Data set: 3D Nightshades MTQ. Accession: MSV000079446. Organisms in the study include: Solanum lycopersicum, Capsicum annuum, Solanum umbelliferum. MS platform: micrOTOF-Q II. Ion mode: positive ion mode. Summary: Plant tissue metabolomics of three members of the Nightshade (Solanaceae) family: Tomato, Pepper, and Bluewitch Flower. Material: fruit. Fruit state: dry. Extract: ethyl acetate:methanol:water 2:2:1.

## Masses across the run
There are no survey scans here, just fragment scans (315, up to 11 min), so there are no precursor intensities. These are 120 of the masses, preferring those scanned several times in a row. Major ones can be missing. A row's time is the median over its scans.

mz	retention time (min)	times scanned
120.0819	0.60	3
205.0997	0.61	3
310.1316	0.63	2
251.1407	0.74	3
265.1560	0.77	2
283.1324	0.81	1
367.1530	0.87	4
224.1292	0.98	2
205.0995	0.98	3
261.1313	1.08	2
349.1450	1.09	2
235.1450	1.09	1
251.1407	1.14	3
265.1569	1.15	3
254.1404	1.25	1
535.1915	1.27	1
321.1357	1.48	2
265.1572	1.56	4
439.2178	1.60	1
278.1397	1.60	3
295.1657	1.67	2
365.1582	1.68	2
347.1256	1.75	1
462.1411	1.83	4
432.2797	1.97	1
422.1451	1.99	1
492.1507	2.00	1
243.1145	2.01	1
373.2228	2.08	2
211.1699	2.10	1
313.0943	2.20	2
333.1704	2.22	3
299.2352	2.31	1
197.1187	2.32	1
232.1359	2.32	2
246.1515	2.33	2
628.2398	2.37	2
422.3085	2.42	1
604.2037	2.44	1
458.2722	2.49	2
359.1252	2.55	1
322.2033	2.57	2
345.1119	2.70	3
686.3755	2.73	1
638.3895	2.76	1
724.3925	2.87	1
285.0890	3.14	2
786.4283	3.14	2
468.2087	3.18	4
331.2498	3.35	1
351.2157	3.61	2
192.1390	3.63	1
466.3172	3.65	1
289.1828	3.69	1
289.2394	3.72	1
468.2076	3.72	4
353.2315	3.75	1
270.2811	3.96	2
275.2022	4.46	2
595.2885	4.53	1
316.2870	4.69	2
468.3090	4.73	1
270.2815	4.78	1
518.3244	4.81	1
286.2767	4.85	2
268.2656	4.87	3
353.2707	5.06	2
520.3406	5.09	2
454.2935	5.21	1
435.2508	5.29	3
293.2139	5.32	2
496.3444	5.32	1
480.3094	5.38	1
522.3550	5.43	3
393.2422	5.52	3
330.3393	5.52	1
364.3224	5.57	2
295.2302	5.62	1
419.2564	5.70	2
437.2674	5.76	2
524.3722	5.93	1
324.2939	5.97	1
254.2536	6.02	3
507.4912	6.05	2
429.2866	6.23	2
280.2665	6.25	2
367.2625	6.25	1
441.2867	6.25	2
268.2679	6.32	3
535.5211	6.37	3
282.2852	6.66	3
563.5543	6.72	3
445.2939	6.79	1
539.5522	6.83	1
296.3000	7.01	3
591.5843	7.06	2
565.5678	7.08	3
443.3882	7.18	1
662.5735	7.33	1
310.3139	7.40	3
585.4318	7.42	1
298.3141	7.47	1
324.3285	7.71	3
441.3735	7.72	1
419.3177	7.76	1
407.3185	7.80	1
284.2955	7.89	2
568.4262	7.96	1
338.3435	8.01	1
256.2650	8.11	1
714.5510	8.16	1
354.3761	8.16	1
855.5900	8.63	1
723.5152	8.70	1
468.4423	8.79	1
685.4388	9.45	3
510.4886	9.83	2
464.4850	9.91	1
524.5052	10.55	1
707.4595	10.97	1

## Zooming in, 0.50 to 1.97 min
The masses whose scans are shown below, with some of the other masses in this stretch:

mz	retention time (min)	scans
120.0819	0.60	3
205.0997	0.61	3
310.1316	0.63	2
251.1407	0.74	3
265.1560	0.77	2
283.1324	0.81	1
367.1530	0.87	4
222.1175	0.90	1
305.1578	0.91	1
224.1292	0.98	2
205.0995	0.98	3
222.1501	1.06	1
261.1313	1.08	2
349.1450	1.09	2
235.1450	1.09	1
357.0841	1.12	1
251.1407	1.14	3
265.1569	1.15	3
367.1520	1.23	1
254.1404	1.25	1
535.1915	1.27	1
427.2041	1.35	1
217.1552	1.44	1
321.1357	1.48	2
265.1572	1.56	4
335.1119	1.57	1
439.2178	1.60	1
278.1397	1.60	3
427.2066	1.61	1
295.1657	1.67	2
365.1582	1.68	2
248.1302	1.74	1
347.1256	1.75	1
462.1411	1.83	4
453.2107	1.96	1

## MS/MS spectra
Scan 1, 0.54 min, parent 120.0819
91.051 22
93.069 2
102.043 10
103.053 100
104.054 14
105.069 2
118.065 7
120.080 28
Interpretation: Ion formula C8H10N+; adduct and structure open.
Peak assignments: m/z 103.053 C8H7+; m/z 120.080 C8H10N+ (precursor)

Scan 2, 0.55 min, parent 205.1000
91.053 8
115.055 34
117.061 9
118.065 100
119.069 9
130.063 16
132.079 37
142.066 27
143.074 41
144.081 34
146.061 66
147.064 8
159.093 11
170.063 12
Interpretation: Likely Tryptophan, NC(Cc1c[nH]c2ccccc12)C(=O)O (C11H12N2O2, [M+H]+).
Peak assignments: m/z 91.053 C7H7+; m/z 115.055 C9H7+; m/z 118.065 C8H8N+; m/z 130.063 C9H8N+ indolylmethyl (quinolinium); m/z 132.079 C9H10N+; m/z 142.066 C10H8N+; m/z 144.081 C10H10N+; m/z 146.061 C9H8NO+; m/z 159.093 C10H11N2+ tryptophan immonium
Chance of each structure for C11H12N2O2 [M+H]+: Tryptophan, NC(Cc1c[nH]c2ccccc12)C(=O)O (0.72); none of these (0.28)

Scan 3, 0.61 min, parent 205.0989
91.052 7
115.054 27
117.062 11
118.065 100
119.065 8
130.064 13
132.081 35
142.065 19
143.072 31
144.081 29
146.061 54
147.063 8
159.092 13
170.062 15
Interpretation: Likely Tryptophan, NC(Cc1c[nH]c2ccccc12)C(=O)O (C11H12N2O2, [M+H]+). Class: Indoles and derivatives.
Peak assignments: m/z 91.052 C7H7+; m/z 115.054 C9H7+; m/z 118.065 C8H8N+; m/z 130.064 C9H8N+ indolylmethyl (quinolinium); m/z 132.081 C9H10N+; m/z 142.065 C10H8N+; m/z 144.081 C10H10N+; m/z 146.061 C9H8NO+; m/z 159.092 C10H11N2+ tryptophan immonium; m/z 170.062 C11H8NO+
Chance of each structure for C11H12N2O2 [M+H]+: Tryptophan, NC(Cc1c[nH]c2ccccc12)C(=O)O (0.72); none of these (0.28)

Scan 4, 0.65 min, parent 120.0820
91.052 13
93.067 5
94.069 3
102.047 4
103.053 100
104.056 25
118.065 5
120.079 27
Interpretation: Ion formula C8H10N+; adduct and structure open.
Peak assignments: m/z 103.053 C8H7+; m/z 120.079 C8H10N+ (precursor)

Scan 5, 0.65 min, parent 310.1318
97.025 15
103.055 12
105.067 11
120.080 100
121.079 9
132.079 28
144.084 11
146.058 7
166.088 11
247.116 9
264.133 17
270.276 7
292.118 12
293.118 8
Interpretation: Ion C15H20NO6+, likely [M+H]+ of C15H19NO6; structure open. A better scan would help confirm this.
Peak assignments: m/z 103.055 C8H7+; m/z 120.080 C8H10N+; m/z 146.058 C9H8NO+; m/z 166.088 C9H12NO2+; m/z 292.118 C15H18NO5+

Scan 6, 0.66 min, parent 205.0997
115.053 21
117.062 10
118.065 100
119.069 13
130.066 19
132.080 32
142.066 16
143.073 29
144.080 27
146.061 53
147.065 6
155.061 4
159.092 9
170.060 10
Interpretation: Likely Tryptophan, NC(Cc1c[nH]c2ccccc12)C(=O)O (C11H12N2O2, [M+H]+). Class: Indoles and derivatives.
Peak assignments: m/z 115.053 C9H7+; m/z 118.065 C8H8N+; m/z 130.066 C9H8N+ indolylmethyl (quinolinium); m/z 132.080 C9H10N+; m/z 142.066 C10H8N+; m/z 144.080 C10H10N+; m/z 146.061 C9H8NO+; m/z 155.061 C10H7N2+; m/z 159.092 C10H11N2+ tryptophan immonium; m/z 170.060 C11H8NO+
Chance of each structure for C11H12N2O2 [M+H]+: Tryptophan, NC(Cc1c[nH]c2ccccc12)C(=O)O (0.72); none of these (0.28)

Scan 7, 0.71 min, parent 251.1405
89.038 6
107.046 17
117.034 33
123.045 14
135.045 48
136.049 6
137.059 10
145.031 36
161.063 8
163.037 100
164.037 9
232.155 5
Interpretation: Likely Caffeoyl putrescin, NCCCCNC(=O)C=Cc1ccc(O)c(O)c1 (C13H18N2O3, [M+H]+). Class: Cinnamic acids and derivatives.
Peak assignments: m/z 89.038 C7H5+; m/z 107.046 C2H7N2O3+; m/z 117.034 C8H5O+; m/z 123.045 C7H7O2+; m/z 135.045 C8H7O2+; m/z 137.059 C8H9O2+; m/z 163.037 C9H7O3+ caffeoyl acylium
Chance of each structure for C13H18N2O3 [M+H]+: Caffeoyl putrescin, NCCCCNC(=O)C=Cc1ccc(O)c(O)c1 (0.87); none of these (0.13)

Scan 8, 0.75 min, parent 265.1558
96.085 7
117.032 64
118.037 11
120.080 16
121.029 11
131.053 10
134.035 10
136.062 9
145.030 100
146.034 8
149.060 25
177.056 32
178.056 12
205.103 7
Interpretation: [M+H]+ of C14H20N2O3: Feruloylputrescine, COc1cc(C=CC(=O)NCCCCN)ccc1O.
Peak assignments: m/z 117.032 C8H5O+; m/z 120.080 C8H10N+; m/z 121.029 C7H5O2+; m/z 149.060 C9H9O2+; m/z 177.056 C10H9O3+ feruloyl acylium
Chance of each structure for C14H20N2O3 [M+H]+: Feruloylputrescine, COc1cc(C=CC(=O)NCCCCN)ccc1O (0.92); none of these (0.08)

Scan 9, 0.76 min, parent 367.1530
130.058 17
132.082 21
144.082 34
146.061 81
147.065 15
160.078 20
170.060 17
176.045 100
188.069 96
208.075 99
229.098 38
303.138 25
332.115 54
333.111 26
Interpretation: [M+H]+ of C17H22N2O7; a weak lead is 1-beta-D-Glucopyranosyl-L-tryptophan, NC(Cc1cn(C2OC(CO)C(O)C(O)C2O)c2ccccc12)C(=O)O or something close to it.
Peak assignments: m/z 132.082 C9H10N+; m/z 144.082 C10H10N+; m/z 146.061 C9H8NO+; m/z 170.060 C11H8NO+; m/z 188.069 C11H10NO2+; m/z 208.075 C14H10NO+; m/z 229.098 C13H13N2O2+; m/z 332.115 C17H18NO6+; m/z 333.111 C16H17N2O6+
Chance of each structure for C17H22N2O7 [M+H]+: 1-beta-D-Glucopyranosyl-L-tryptophan, NC(Cc1cn(C2OC(CO)C(O)C(O)C2O)c2ccccc12)C(=O)O (0.47); none of these (0.53)

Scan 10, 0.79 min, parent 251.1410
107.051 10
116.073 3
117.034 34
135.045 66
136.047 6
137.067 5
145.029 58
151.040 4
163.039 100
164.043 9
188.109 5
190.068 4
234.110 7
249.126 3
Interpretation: Likely Caffeoyl putrescin, NCCCCNC(=O)C=Cc1ccc(O)c(O)c1 (C13H18N2O3, [M+H]+). Class: Cinnamic acids and derivatives.
Peak assignments: m/z 117.034 C8H5O+; m/z 135.045 C8H7O2+; m/z 151.040 C8H7O3+; m/z 163.039 C9H7O3+ caffeoyl acylium; m/z 188.109 C12H14NO+; m/z 234.110 C13H16NO3+
Chance of each structure for C13H18N2O3 [M+H]+: Caffeoyl putrescin, NCCCCNC(=O)C=Cc1ccc(O)c(O)c1 (0.87); none of these (0.13)

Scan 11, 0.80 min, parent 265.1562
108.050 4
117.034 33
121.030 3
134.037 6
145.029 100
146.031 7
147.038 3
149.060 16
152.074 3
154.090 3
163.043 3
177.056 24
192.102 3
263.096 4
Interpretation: [M+H]+ of C14H20N2O3: Feruloylputrescine, COc1cc(C=CC(=O)NCCCCN)ccc1O. Class: Cinnamic acids and derivatives.
Peak assignments: m/z 117.034 C8H5O+; m/z 145.029 C9H5O2+; m/z 149.060 C9H9O2+
Chance of each structure for C14H20N2O3 [M+H]+: Feruloylputrescine, COc1cc(C=CC(=O)NCCCCN)ccc1O (0.92); none of these (0.08)

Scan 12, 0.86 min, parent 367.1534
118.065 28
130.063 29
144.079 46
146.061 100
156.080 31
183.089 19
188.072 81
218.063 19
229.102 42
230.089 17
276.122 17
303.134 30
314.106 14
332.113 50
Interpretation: Tentatively 1-beta-D-Glucopyranosyl-L-tryptophan, NC(Cc1cn(C2OC(CO)C(O)C(O)C2O)c2ccccc12)C(=O)O (C17H22N2O7, [M+H]+). Class: Nucleoside and nucleotide analogues.
Peak assignments: m/z 118.065 C8H8N+; m/z 130.063 C9H8N+; m/z 144.079 C10H10N+; m/z 146.061 C9H8NO+; m/z 156.080 C11H10N+; m/z 188.072 C11H10NO2+; m/z 218.063 C8H12NO6+; m/z 229.102 C6H17N2O7+; m/z 276.122 C15H18NO4+; m/z 303.134 C16H19N2O4+; m/z 332.113 C17H18NO6+
Chance of each structure for C17H22N2O7 [M+H]+: 1-beta-D-Glucopyranosyl-L-tryptophan, NC(Cc1cn(C2OC(CO)C(O)C(O)C2O)c2ccccc12)C(=O)O (0.68); Tryptophan 2-C-mannoside, NC(Cc1c(C2OC(CO)C(O)C(O)C2O)[nH]c2ccccc12)C(=O)O (0.09); none of these (0.23)

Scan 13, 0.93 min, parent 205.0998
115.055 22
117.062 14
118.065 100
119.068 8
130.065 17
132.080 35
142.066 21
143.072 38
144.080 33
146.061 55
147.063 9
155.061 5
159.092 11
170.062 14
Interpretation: Likely Tryptophan, NC(Cc1c[nH]c2ccccc12)C(=O)O (C11H12N2O2, [M+H]+).
Peak assignments: m/z 115.055 C9H7+; m/z 118.065 C8H8N+; m/z 130.065 C9H8N+ indolylmethyl (quinolinium); m/z 132.080 C9H10N+; m/z 142.066 C10H8N+; m/z 144.080 C10H10N+; m/z 146.061 C9H8NO+; m/z 155.061 C10H7N2+; m/z 159.092 C10H11N2+ tryptophan immonium
Chance of each structure for C11H12N2O2 [M+H]+: Tryptophan, NC(Cc1c[nH]c2ccccc12)C(=O)O (0.72); none of these (0.28)

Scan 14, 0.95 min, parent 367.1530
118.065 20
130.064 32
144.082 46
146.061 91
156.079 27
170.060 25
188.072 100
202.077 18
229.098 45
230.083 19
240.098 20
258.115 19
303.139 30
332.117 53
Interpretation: Tentatively 1-beta-D-Glucopyranosyl-L-tryptophan, NC(Cc1cn(C2OC(CO)C(O)C(O)C2O)c2ccccc12)C(=O)O (C17H22N2O7, [M+H]+). Class: Nucleoside and nucleotide analogues.
Peak assignments: m/z 118.065 C8H8N+; m/z 130.064 C9H8N+; m/z 144.082 C10H10N+; m/z 146.061 C9H8NO+; m/z 156.079 C11H10N+; m/z 170.060 C11H8NO+; m/z 188.072 C11H10NO2+; m/z 229.098 C13H13N2O2+; m/z 230.083 C13H12NO3+; m/z 258.115 C15H16NO3+
Chance of each structure for C17H22N2O7 [M+H]+: 1-beta-D-Glucopyranosyl-L-tryptophan, NC(Cc1cn(C2OC(CO)C(O)C(O)C2O)c2ccccc12)C(=O)O (0.68); Tryptophan 2-C-mannoside, NC(Cc1c(C2OC(CO)C(O)C(O)C2O)[nH]c2ccccc12)C(=O)O (0.09); none of these (0.23)

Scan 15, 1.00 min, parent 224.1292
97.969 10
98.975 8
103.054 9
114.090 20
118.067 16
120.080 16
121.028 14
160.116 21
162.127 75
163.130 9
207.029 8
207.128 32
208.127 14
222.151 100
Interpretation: Tentative composition C12H18NO3+. A better scan would help confirm this. Much of the strong signal is not assigned to this ion.

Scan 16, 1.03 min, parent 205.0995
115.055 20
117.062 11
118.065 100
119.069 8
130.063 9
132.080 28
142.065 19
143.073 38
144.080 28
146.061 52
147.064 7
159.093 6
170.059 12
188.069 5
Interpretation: Likely Tryptophan, NC(Cc1c[nH]c2ccccc12)C(=O)O (C11H12N2O2, [M+H]+).
Peak assignments: m/z 115.055 C9H7+; m/z 118.065 C8H8N+; m/z 130.063 C9H8N+ indolylmethyl (quinolinium); m/z 132.080 C9H10N+; m/z 142.065 C10H8N+; m/z 144.080 C10H10N+; m/z 146.061 C9H8NO+; m/z 159.093 C10H11N2+ tryptophan immonium; m/z 170.059 C11H8NO+; m/z 188.069 C11H10NO2+
Chance of each structure for C11H12N2O2 [M+H]+: Tryptophan, NC(Cc1c[nH]c2ccccc12)C(=O)O (0.72); none of these (0.28)

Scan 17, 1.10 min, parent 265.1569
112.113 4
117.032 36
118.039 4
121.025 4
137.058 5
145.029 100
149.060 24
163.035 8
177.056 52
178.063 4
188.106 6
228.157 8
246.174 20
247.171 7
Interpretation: [M+H]+ of C14H20N2O3: Feruloylputrescine, COc1cc(C=CC(=O)NCCCCN)ccc1O. Class: Cinnamic acids and derivatives.
Peak assignments: m/z 117.032 C8H5O+; m/z 137.058 C8H9O2+; m/z 145.029 C9H5O2+; m/z 149.060 C9H9O2+; m/z 177.056 C10H9O3+ feruloyl acylium; m/z 188.106 C12H14NO+
Chance of each structure for C14H20N2O3 [M+H]+: Feruloylputrescine, COc1cc(C=CC(=O)NCCCCN)ccc1O (0.91); none of these (0.09)

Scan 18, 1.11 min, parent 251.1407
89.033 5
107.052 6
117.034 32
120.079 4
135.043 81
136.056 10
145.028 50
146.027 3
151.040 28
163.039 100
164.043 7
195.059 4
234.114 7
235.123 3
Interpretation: Likely Caffeoyl putrescin, NCCCCNC(=O)C=Cc1ccc(O)c(O)c1 (C13H18N2O3, [M+H]+). Class: Cinnamic acids and derivatives.
Peak assignments: m/z 89.033 C2H5N2O2+; m/z 117.034 C8H5O+; m/z 135.043 C8H7O2+; m/z 151.040 C8H7O3+; m/z 163.039 C9H7O3+ caffeoyl acylium; m/z 234.114 C13H16NO3+
Chance of each structure for C13H18N2O3 [M+H]+: Caffeoyl putrescin, NCCCCNC(=O)C=Cc1ccc(O)c(O)c1 (0.86); none of these (0.14)

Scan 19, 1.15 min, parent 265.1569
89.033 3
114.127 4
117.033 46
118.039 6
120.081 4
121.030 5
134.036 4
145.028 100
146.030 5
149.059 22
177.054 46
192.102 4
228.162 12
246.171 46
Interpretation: [M+H]+ of C14H20N2O3: Feruloylputrescine, COc1cc(C=CC(=O)NCCCCN)ccc1O. Class: Cinnamic acids and derivatives.
Peak assignments: m/z 114.127 C7H16N+; m/z 117.033 C8H5O+; m/z 120.081 C8H10N+; m/z 121.030 C7H5O2+; m/z 145.028 C9H5O2+; m/z 149.059 C9H9O2+; m/z 177.054 C10H9O3+ feruloyl acylium
Chance of each structure for C14H20N2O3 [M+H]+: Feruloylputrescine, COc1cc(C=CC(=O)NCCCCN)ccc1O (0.92); none of these (0.08)

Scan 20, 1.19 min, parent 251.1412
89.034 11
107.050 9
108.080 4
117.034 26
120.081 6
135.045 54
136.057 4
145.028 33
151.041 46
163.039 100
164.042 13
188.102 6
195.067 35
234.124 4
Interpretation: Tentatively Caffeoyl putrescin, NCCCCNC(=O)C=Cc1ccc(O)c(O)c1 (C13H18N2O3, [M+H]+). Class: Cinnamic acids and derivatives.
Peak assignments: m/z 89.034 C2H5N2O2+; m/z 107.050 C7H7O+; m/z 117.034 C8H5O+; m/z 120.081 C8H10N+; m/z 135.045 C8H7O2+; m/z 163.039 C9H7O3+
Chance of each structure for C13H18N2O3 [M+H]+: Caffeoyl putrescin, NCCCCNC(=O)C=Cc1ccc(O)c(O)c1 (0.53); none of these (0.47)

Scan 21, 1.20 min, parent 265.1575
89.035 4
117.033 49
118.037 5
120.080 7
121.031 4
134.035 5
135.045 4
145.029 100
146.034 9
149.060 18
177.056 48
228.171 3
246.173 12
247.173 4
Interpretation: [M+H]+ of C14H20N2O3: Feruloylputrescine, COc1cc(C=CC(=O)NCCCCN)ccc1O.
Peak assignments: m/z 89.035 C2H5N2O2+; m/z 117.033 C8H5O+; m/z 120.080 C8H10N+; m/z 135.045 C8H7O2+; m/z 145.029 C9H5O2+; m/z 149.060 C9H9O2+; m/z 177.056 C10H9O3+ feruloyl acylium
Chance of each structure for C14H20N2O3 [M+H]+: Feruloylputrescine, COc1cc(C=CC(=O)NCCCCN)ccc1O (0.94); none of these (0.06)

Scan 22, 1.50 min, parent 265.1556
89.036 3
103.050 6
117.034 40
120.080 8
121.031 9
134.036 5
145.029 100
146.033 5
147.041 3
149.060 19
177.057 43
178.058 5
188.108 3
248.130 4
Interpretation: [M+H]+ of C14H20N2O3: Feruloylputrescine, COc1cc(C=CC(=O)NCCCCN)ccc1O. Class: Cinnamic acids and derivatives.
Peak assignments: m/z 103.050 C3H7N2O2+; m/z 117.034 C8H5O+; m/z 120.080 C8H10N+; m/z 145.029 C9H5O2+; m/z 149.060 C9H9O2+
Chance of each structure for C14H20N2O3 [M+H]+: Feruloylputrescine, COc1cc(C=CC(=O)NCCCCN)ccc1O (0.94); none of these (0.06)

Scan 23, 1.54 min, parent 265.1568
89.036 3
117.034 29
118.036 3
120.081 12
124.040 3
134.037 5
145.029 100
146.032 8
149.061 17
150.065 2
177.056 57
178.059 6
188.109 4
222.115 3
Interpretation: [M+H]+ of C14H20N2O3: Feruloylputrescine, COc1cc(C=CC(=O)NCCCCN)ccc1O. Class: Cinnamic acids and derivatives.
Peak assignments: m/z 117.034 C8H5O+; m/z 120.081 C8H10N+; m/z 145.029 C9H5O2+; m/z 149.061 C9H9O2+
Chance of each structure for C14H20N2O3 [M+H]+: Feruloylputrescine, COc1cc(C=CC(=O)NCCCCN)ccc1O (0.95); none of these (0.05)

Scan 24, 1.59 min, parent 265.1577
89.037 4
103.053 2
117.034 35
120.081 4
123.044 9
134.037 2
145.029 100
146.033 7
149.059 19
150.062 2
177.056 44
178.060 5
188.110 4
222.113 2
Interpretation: [M+H]+ of C14H20N2O3: Feruloylputrescine, COc1cc(C=CC(=O)NCCCCN)ccc1O. Class: Cinnamic acids and derivatives.
Peak assignments: m/z 89.037 C7H5+; m/z 117.034 C8H5O+; m/z 120.081 C8H10N+; m/z 123.044 C7H7O2+; m/z 145.029 C9H5O2+; m/z 149.059 C9H9O2+; m/z 177.056 C10H9O3+ feruloyl acylium
Chance of each structure for C14H20N2O3 [M+H]+: Feruloylputrescine, COc1cc(C=CC(=O)NCCCCN)ccc1O (0.95); none of these (0.05)

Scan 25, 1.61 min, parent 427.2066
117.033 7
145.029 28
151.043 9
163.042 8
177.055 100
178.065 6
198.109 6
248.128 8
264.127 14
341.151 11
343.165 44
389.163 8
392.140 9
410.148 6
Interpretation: Ion C20H31N2O8+, likely [M+H]+ of C20H30N2O8; structure open. A better scan would help confirm this.
Peak assignments: m/z 117.033 C8H5O+; m/z 145.029 C9H5O2+; m/z 177.055 C10H9O3+; m/z 178.065 C13H8N+; m/z 248.128 C14H18NO3+; m/z 341.151 C19H21N2O4+; m/z 343.165 C19H23N2O4+
Chance of each structure for C20H30N2O8 [M+H]+: COc1cc(C=CC(=O)NCCCCNCC(=O)C(O)C(O)C(O)CO)ccc1O (in silico) (0.15); none of these (0.85)

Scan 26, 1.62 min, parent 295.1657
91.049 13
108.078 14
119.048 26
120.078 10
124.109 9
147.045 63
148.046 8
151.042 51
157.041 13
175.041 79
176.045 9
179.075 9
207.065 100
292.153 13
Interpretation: Likely Sinapoylputrescine, COc1cc(C=CC(=O)NCCCCN)cc(OC)c1O (C15H22N2O4, [M+H]+).
Peak assignments: m/z 91.049 C2H7N2O2+; m/z 119.048 C8H7O+; m/z 147.045 C9H7O2+ coumaroyl acylium; m/z 157.041 C9H5N2O+; m/z 207.065 C11H11O4+
Chance of each structure for C15H22N2O4 [M+H]+: Sinapoylputrescine, COc1cc(C=CC(=O)NCCCCN)cc(OC)c1O (0.73); none of these (0.27)

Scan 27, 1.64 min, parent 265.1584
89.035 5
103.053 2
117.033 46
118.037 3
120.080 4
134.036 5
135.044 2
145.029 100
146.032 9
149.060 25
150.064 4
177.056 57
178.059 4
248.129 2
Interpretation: [M+H]+ of C14H20N2O3: Feruloylputrescine, COc1cc(C=CC(=O)NCCCCN)ccc1O. Class: Cinnamic acids and derivatives.
Peak assignments: m/z 89.035 C2H5N2O2+; m/z 117.033 C8H5O+; m/z 120.080 C8H10N+; m/z 145.029 C9H5O2+; m/z 149.060 C9H9O2+; m/z 177.056 C10H9O3+ feruloyl acylium
Chance of each structure for C14H20N2O3 [M+H]+: Feruloylputrescine, COc1cc(C=CC(=O)NCCCCN)ccc1O (0.96); none of these (0.04)

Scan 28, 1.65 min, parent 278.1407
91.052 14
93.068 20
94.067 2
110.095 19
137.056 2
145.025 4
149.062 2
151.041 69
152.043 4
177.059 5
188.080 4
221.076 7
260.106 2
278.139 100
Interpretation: Appears at about the same time as scan 26, and together they fit one molecule, C15H22N2O4, as [M+H]+ there and [M+H-NH3]+ here. Without that clue: Tentatively Convolidine, COc1cc(C(=O)OC2CC3CCC(C2)N3)ccc1O (C15H19NO4, [M+H]+). Class: Benzene and substituted derivatives.
Peak assignments: m/z 110.095 C7H12N+; m/z 278.139 C15H20NO4+ (precursor)
Chance of each structure for C15H19NO4 [M+H]+: Convolidine, COc1cc(C(=O)OC2CC3CCC(C2)N3)ccc1O (0.57); none of these (0.43)

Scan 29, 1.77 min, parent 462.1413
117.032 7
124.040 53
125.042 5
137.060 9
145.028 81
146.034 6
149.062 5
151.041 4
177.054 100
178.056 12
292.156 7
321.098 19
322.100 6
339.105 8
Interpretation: Ion C22H24NO10+, likely [M+H]+ of C22H23NO10; structure open. Class: Cinnamic acids and derivatives.
Peak assignments: m/z 117.032 C8H5O+; m/z 124.040 C6H6NO2+; m/z 137.060 C8H9O2+; m/z 145.028 C9H5O2+; m/z 177.054 C10H9O3+; m/z 321.098 C16H17O7+; m/z 339.105 C16H19O8+
Chance of each structure for C22H23NO10 [M+H]+: COc1cc(C=CC(=O)OCC2OC(OC(=O)c3cccnc3)C(O)C(O)C2O)ccc1O (in silico) (0.10); COc1cc(C=CC(=O)OCC2OC([n+]3cccc(C(=O)[O-])c3)C(O)C(O)C2O)ccc1O (in silico) (0.06); none of these (0.84)

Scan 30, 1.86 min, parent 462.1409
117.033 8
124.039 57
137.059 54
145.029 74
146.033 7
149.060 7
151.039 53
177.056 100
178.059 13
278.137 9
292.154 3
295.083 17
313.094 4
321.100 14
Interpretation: Ion C22H24NO10+, likely [M+H]+ of C22H23NO10; structure open. A better scan would help confirm this.
Peak assignments: m/z 117.033 C8H5O+; m/z 124.039 C6H6NO2+; m/z 137.059 C8H9O2+; m/z 145.029 C9H5O2+; m/z 149.060 C9H9O2+; m/z 151.039 C8H7O3+; m/z 177.056 C10H9O3+; m/z 278.137 C15H20NO4+
Chance of each structure for C22H23NO10 [M+H]+: COc1cc(C=CC(=O)OCC2OC(OC(=O)c3cccnc3)C(O)C(O)C2O)ccc1O (in silico) (0.08); COc1cc(C=CC(=O)OCC2OC([n+]3cccc(C(=O)[O-])c3)C(O)C(O)C2O)ccc1O (in silico) (0.04); none of these (0.88)

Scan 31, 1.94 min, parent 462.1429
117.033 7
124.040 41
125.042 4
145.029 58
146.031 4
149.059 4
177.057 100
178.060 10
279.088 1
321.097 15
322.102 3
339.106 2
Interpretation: Ion C22H24NO10+, likely [M+H]+ of C22H23NO10; structure open. Class: Cinnamic acids and derivatives.
Peak assignments: m/z 117.033 C8H5O+; m/z 124.040 C6H6NO2+; m/z 145.029 C9H5O2+; m/z 149.059 C9H9O2+; m/z 321.097 C16H17O7+
Chance of each structure for C22H23NO10 [M+H]+: COc1cc(C=CC(=O)OCC2OC(OC(=O)c3cccnc3)C(O)C(O)C2O)ccc1O (in silico) (0.10); COc1cc(C=CC(=O)OCC2OC([n+]3cccc(C(=O)[O-])c3)C(O)C(O)C2O)ccc1O (in silico) (0.06); none of these (0.84)

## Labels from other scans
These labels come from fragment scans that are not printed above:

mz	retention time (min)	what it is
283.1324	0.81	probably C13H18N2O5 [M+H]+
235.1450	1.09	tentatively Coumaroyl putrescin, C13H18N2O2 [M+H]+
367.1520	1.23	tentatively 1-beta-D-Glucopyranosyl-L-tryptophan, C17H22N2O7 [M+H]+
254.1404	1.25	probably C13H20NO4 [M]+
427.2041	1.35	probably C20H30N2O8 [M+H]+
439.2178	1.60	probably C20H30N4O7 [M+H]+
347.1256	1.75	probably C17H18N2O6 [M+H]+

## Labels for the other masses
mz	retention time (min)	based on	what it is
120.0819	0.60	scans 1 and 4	C8H10N+
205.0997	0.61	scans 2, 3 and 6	likely Tryptophan, C11H12N2O2 [M+H]+
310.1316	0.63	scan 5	probably C15H19NO6 [M+H]+
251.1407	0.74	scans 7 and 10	likely Caffeoyl putrescin, C13H18N2O3 [M+H]+
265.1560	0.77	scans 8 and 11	Feruloylputrescine, C14H20N2O3 [M+H]+
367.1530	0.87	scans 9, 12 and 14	tentatively 1-beta-D-Glucopyranosyl-L-tryptophan or an isomer, C17H22N2O7 [M+H]+
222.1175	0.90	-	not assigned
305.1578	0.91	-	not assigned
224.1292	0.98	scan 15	tentatively C12H18NO3+ (the spectrum may be mixed)
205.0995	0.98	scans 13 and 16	likely Tryptophan, C11H12N2O2 [M+H]+
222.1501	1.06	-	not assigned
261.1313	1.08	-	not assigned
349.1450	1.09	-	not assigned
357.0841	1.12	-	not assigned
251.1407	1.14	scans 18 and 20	likely Caffeoyl putrescin, C13H18N2O3 [M+H]+
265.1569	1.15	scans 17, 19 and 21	Feruloylputrescine, C14H20N2O3 [M+H]+
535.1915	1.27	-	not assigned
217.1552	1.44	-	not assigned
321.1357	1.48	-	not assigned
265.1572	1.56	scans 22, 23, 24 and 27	Feruloylputrescine, C14H20N2O3 [M+H]+
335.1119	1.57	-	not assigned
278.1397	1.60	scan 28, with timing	tentatively Convolidine, C15H19NO4 [M+H]+, though it may just be [M+H-NH3]+ of the molecule that gives 295.1657 (likely Sinapoylputrescine)
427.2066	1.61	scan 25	probably C20H30N2O8 [M+H]+
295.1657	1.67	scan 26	likely Sinapoylputrescine, C15H22N2O4 [M+H]+
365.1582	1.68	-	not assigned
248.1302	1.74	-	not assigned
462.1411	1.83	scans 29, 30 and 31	probably C22H23NO10 [M+H]+
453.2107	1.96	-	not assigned